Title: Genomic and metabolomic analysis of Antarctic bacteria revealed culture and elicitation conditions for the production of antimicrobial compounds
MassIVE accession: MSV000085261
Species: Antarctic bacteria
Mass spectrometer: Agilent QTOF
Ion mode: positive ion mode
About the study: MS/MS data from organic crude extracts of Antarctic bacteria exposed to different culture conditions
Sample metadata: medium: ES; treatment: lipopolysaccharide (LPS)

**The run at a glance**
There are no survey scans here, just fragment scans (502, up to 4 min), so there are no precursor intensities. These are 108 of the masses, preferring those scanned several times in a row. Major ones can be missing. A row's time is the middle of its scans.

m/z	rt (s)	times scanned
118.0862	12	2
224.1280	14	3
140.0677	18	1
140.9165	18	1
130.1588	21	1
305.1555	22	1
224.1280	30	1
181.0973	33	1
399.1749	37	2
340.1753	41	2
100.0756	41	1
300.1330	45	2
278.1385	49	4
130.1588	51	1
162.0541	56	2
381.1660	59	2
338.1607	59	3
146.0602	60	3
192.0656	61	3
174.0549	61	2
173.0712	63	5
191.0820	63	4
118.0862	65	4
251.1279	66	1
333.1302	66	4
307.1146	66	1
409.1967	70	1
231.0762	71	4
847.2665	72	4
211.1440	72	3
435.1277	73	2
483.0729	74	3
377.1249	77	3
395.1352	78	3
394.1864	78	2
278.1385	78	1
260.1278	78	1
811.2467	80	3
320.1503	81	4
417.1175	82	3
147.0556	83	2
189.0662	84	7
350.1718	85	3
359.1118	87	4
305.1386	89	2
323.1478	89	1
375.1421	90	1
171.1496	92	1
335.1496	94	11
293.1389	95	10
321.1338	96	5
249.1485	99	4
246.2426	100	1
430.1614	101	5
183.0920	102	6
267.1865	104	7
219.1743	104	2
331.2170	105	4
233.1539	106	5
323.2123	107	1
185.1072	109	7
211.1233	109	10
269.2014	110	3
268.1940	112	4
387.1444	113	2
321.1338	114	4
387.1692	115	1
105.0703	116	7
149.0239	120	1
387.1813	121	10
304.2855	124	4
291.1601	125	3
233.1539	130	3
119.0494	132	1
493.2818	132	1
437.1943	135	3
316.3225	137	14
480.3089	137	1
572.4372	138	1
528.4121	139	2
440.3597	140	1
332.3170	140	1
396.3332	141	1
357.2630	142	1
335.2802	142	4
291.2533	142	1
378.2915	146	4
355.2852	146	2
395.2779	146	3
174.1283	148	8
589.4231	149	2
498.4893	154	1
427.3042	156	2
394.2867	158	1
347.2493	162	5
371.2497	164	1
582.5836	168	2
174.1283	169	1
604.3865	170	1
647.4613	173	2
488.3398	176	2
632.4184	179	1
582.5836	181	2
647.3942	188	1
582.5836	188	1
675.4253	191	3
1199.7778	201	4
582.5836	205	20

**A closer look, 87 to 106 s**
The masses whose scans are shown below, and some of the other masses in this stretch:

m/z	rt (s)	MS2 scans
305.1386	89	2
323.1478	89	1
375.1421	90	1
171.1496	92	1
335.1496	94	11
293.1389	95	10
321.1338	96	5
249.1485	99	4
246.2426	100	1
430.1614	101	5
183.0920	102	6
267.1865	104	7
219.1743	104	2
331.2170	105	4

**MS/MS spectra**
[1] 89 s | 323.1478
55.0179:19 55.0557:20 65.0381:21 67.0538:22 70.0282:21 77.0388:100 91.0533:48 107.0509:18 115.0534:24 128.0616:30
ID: Tentative composition C17H23O6+. (p = 0.68).
Peak assignments: 55.0179: C3H3O+; 55.0557: C4H7+; 65.0381: C5H5+; 67.0538: C5H7+; 77.0388: C6H5+; 91.0533: C7H7+; 115.0534: C9H7+

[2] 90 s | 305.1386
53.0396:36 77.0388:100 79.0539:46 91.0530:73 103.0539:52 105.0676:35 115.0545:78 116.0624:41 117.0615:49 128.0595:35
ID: C17H21O5+; most likely C17H20O5 as [M+H]+. No structure assigned. This scan alone may not settle the call. (p = 0.77).
Peak assignments: 53.0396: C4H5+; 77.0388: C6H5+; 79.0539: C6H7+; 91.0530: C7H7+; 103.0539: C8H7+; 115.0545: C9H7+ loss of C8H14O5

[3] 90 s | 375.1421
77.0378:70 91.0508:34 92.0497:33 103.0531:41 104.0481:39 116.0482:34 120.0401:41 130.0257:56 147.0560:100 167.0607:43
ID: Low-mass fragments fit 92.0497 C6H6N+. No confident formula. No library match.

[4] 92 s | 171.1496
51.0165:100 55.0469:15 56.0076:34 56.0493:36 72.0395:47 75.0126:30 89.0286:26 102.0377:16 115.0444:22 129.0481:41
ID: Tentative composition C9H19N2O+. This scan alone may not settle the call. Much of the strong signal is not assigned to this ion.

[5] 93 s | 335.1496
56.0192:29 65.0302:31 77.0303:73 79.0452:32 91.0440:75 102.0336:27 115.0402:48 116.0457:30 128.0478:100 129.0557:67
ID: Tentative composition C18H23O6+. This scan alone may not settle the call. Much of the strong signal is not assigned to this ion.

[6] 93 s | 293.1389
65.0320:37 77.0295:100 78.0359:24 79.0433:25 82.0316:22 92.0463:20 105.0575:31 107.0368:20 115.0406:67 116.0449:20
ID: Tentative composition C16H21O5+. This scan alone may not settle the call. Much of the strong signal is not assigned to this ion.

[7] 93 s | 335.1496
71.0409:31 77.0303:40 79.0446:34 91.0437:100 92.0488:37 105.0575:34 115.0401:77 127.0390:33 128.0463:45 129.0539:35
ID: Tentative composition C18H23O6+. This scan alone may not settle the call. Much of the strong signal is not assigned to this ion.

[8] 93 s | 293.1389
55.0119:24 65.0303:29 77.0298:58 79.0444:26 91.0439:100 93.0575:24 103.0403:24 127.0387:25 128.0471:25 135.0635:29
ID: Tentative composition C16H21O5+. This scan alone may not settle the call. Much of the strong signal is not assigned to this ion.

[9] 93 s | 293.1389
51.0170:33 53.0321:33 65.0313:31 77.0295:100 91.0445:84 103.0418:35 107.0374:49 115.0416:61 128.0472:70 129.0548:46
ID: Tentative composition C16H21O5+. This scan alone may not settle the call. Much of the strong signal is not assigned to this ion.

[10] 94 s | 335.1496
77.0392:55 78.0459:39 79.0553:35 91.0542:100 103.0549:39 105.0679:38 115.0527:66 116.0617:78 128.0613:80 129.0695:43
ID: C18H23O6+; most likely C18H22O6 as [M+H]+. No structure assigned. This scan alone may not settle the call. (p = 0.71).
Peak assignments: 77.0392: C6H5+; 79.0553: C6H7+; 91.0542: C7H7+; 103.0549: C8H7+; 105.0679: C8H9+; 115.0527: C9H7+; 129.0695: C10H9+

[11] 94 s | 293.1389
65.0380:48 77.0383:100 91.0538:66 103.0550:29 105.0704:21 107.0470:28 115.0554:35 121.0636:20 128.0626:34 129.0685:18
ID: Tentative composition C16H21O5+. This scan alone may not settle the call. (p = 0.72).
Peak assignments: 65.0380: C5H5+; 77.0383: C6H5+; 91.0538: C7H7+; 103.0550: C8H7+ loss of C8H14O5; 105.0704: C8H9+ loss of C8H12O5; 115.0554: C9H7+ loss of C7H14O5; 121.0636: C8H9O+ loss of C8H12O4; 129.0685: C10H9+ loss of C6H12O5

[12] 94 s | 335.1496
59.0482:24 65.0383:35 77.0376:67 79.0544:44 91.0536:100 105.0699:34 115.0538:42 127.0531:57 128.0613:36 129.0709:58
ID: C18H23O6+; most likely C18H22O6 as [M+H]+. No structure assigned. This scan alone may not settle the call. (p = 0.73).
Peak assignments: 59.0482: C3H7O+; 65.0383: C5H5+; 77.0376: C6H5+; 79.0544: C6H7+; 91.0536: C7H7+; 105.0699: C8H9+; 115.0538: C9H7+; 127.0531: C10H7+; 129.0709: C10H9+

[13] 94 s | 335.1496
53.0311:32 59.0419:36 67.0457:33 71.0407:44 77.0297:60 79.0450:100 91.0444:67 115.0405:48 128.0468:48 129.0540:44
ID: Tentative composition C18H23O6+. This scan alone may not settle the call. Much of the strong signal is not assigned to this ion.

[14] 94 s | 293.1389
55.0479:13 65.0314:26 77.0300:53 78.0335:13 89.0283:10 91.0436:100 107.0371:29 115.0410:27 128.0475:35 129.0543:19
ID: Tentative composition C16H21O5+. This scan alone may not settle the call. Much of the strong signal is not assigned to this ion.

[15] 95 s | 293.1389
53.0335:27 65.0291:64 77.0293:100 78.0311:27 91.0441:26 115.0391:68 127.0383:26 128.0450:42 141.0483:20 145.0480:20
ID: Tentative composition C16H21O5+. This scan alone may not settle the call. Much of the strong signal is not assigned to this ion.

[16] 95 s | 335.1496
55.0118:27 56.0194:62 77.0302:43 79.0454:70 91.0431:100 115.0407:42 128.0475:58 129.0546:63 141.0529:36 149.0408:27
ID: Tentative composition C18H23O6+. This scan alone may not settle the call. Much of the strong signal is not assigned to this ion.

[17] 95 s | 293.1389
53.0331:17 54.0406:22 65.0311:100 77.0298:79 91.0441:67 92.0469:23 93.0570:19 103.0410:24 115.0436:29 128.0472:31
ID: Tentative composition C16H21O5+. This scan alone may not settle the call. Much of the strong signal is not assigned to this ion.

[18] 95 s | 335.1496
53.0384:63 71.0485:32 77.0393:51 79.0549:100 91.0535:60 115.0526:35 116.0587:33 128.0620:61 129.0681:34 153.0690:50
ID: C18H23O6+; most likely C18H22O6 as [M+H]+. No structure assigned. This scan alone may not settle the call. (p = 0.72).
Peak assignments: 53.0384: C4H5+; 71.0485: C4H7O+; 77.0393: C6H5+; 79.0549: C6H7+; 91.0535: C7H7+; 115.0526: C9H7+; 129.0681: C10H9+; 153.0690: C12H9+ loss of C6H14O6

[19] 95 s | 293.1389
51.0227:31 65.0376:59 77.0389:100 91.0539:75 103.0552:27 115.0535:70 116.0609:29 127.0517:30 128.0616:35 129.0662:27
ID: Tentative composition C16H21O5+. This scan alone may not settle the call. (p = 0.79).
Peak assignments: 51.0227: C4H3+; 65.0376: C5H5+; 77.0389: C6H5+; 91.0539: C7H7+; 103.0552: C8H7+ loss of C8H14O5; 115.0535: C9H7+ loss of C7H14O5

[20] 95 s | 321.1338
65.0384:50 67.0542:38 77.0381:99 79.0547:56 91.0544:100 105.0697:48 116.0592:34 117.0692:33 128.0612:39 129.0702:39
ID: Tentative composition C17H21O6+. This scan alone may not settle the call. (p = 0.75).
Peak assignments: 65.0384: C5H5+; 67.0542: C5H7+; 77.0381: C6H5+; 79.0547: C6H7+; 91.0544: C7H7+; 105.0697: C8H9+; 117.0692: C9H9+; 129.0702: C10H9+ loss of C7H12O6

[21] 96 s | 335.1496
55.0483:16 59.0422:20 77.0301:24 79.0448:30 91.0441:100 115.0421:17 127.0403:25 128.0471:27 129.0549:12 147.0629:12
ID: Tentative composition C18H23O6+. This scan alone may not settle the call. Much of the strong signal is not assigned to this ion.

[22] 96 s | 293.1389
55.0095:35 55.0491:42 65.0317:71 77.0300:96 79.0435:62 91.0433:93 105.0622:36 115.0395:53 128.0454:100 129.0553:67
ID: Tentative composition C16H21O5+. This scan alone may not settle the call. Much of the strong signal is not assigned to this ion.

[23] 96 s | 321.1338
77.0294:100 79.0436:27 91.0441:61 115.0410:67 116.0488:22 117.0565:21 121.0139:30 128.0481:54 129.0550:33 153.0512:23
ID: Tentative composition C17H21O6+. This scan alone may not settle the call. Much of the strong signal is not assigned to this ion.

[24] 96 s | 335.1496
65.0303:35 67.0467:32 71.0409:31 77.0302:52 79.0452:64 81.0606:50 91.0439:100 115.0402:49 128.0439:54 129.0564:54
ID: Tentative composition C18H23O6+. This scan alone may not settle the call. Much of the strong signal is not assigned to this ion.

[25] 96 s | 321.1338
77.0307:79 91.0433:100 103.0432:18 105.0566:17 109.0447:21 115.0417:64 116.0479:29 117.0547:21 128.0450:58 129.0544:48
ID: Tentative composition C17H21O6+. This scan alone may not settle the call. Much of the strong signal is not assigned to this ion.

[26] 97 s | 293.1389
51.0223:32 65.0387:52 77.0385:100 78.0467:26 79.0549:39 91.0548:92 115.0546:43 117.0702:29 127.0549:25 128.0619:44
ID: Tentative composition C16H21O5+. This scan alone may not settle the call. (p = 0.75).
Peak assignments: 51.0223: C4H3+; 65.0387: C5H5+; 77.0385: C6H5+; 79.0549: C6H7+; 91.0548: C7H7+; 115.0546: C9H7+ loss of C7H14O5; 117.0702: C9H9+ loss of C7H12O5; 127.0549: C10H7+ loss of C6H14O5

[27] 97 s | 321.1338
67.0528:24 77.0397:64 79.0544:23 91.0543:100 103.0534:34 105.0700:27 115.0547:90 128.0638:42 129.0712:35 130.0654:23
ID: C17H21O6+; most likely C17H20O6 as [M+H]+. No structure assigned. This scan alone may not settle the call. (p = 0.70).
Peak assignments: 67.0528: C5H7+; 77.0397: C6H5+; 79.0544: C6H7+; 91.0543: C7H7+; 103.0534: C8H7+; 105.0700: C8H9+; 115.0547: C9H7+

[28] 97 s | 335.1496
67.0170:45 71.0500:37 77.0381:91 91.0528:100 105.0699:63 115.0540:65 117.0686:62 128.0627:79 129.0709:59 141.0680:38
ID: C18H23O6+; most likely C18H22O6 as [M+H]+. No structure assigned. This scan alone may not settle the call. (p = 0.74).
Peak assignments: 67.0170: C4H3O+; 71.0500: C4H7O+; 77.0381: C6H5+; 91.0528: C7H7+; 105.0699: C8H9+; 115.0540: C9H7+; 117.0686: C9H9+; 129.0709: C10H9+; 141.0680: C11H9+ loss of C7H14O6

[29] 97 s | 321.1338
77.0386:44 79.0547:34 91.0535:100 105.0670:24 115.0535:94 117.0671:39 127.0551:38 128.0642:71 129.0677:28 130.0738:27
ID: C17H21O6+; most likely C17H20O6 as [M+H]+. No structure assigned. This scan alone may not settle the call. (p = 0.71).
Peak assignments: 77.0386: C6H5+; 79.0547: C6H7+; 91.0535: C7H7+; 115.0535: C9H7+; 127.0551: C10H7+ loss of C7H14O6

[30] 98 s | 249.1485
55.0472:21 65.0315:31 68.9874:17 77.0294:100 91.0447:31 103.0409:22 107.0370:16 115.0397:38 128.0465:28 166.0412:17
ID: Composition C15H21O3+; not identified further. This scan alone may not settle the call. Much of the strong signal is not assigned to this ion.

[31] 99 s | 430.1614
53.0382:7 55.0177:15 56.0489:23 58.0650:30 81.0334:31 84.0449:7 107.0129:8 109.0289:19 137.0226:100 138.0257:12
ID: Low-mass fragments fit 84.0449 C4H6NO+, 58.0650 C3H8N+, 56.0489 C3H6N+, 55.0177 C3H3O+. No confident formula. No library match.

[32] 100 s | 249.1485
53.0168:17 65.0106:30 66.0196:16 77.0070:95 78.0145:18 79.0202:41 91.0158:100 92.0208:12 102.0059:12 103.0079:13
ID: Composition C15H21O3+; not identified further. This scan alone may not settle the call. Much of the strong signal is not assigned to this ion.

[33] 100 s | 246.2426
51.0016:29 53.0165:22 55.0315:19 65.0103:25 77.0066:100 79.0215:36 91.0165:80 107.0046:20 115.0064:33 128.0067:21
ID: Composition C14H32NO2+; not identified further. This scan alone may not settle the call. Much of the strong signal is not assigned to this ion.

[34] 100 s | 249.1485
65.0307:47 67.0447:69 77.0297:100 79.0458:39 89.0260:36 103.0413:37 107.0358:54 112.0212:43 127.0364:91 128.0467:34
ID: Composition C15H21O3+; not identified further. This scan alone may not settle the call. Much of the strong signal is not assigned to this ion.

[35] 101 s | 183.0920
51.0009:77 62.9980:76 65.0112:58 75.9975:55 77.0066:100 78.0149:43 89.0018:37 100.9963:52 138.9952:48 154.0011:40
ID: Composition C12H11N2+; not identified further. This scan alone may not settle the call. Much of the strong signal is not assigned to this ion.

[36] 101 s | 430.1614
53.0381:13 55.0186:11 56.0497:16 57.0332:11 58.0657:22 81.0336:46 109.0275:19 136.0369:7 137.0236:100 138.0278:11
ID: Low-mass fragments fit 58.0657 C3H8N+, 57.0332 C3H5O+, 56.0497 C3H6N+, 55.0186 C3H3O+. No confident formula. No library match.

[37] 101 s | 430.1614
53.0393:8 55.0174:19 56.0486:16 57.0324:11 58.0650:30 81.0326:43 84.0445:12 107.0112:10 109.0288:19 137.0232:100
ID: Low-mass fragments fit 84.0445 C4H6NO+, 58.0650 C3H8N+, 57.0324 C3H5O+, 56.0486 C3H6N+, 55.0174 C3H3O+, 53.0393 C4H5+. No confident formula. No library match.

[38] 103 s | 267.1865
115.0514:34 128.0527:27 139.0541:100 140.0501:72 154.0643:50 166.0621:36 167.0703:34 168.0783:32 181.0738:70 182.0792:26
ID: Probably not a sample metabolite as such: calcium adduct ion, CaC14H29NO+. (p = 0.55)

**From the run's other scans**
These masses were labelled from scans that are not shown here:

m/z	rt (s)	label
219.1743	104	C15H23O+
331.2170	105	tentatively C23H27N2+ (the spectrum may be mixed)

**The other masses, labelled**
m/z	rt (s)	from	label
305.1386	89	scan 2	probably C17H20O5 [M+H]+
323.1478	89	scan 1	tentatively C17H23O6+
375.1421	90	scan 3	unknown
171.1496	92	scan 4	tentatively C9H19N2O+ (the spectrum may be mixed)
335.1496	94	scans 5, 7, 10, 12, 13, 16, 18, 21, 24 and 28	probably C18H22O6 [M+H]+
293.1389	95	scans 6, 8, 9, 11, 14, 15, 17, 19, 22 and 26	tentatively C16H21O5+ (the spectrum may be mixed)
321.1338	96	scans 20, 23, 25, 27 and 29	probably C17H20O6 [M+H]+
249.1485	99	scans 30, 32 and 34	probably C15H21O3+ (the spectrum may be mixed)
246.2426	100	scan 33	probably C14H32NO2+ (the spectrum may be mixed)
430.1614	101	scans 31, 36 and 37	unknown
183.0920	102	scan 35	probably C12H11N2+ (the spectrum may be mixed)
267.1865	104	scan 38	probably a calcium adduct ion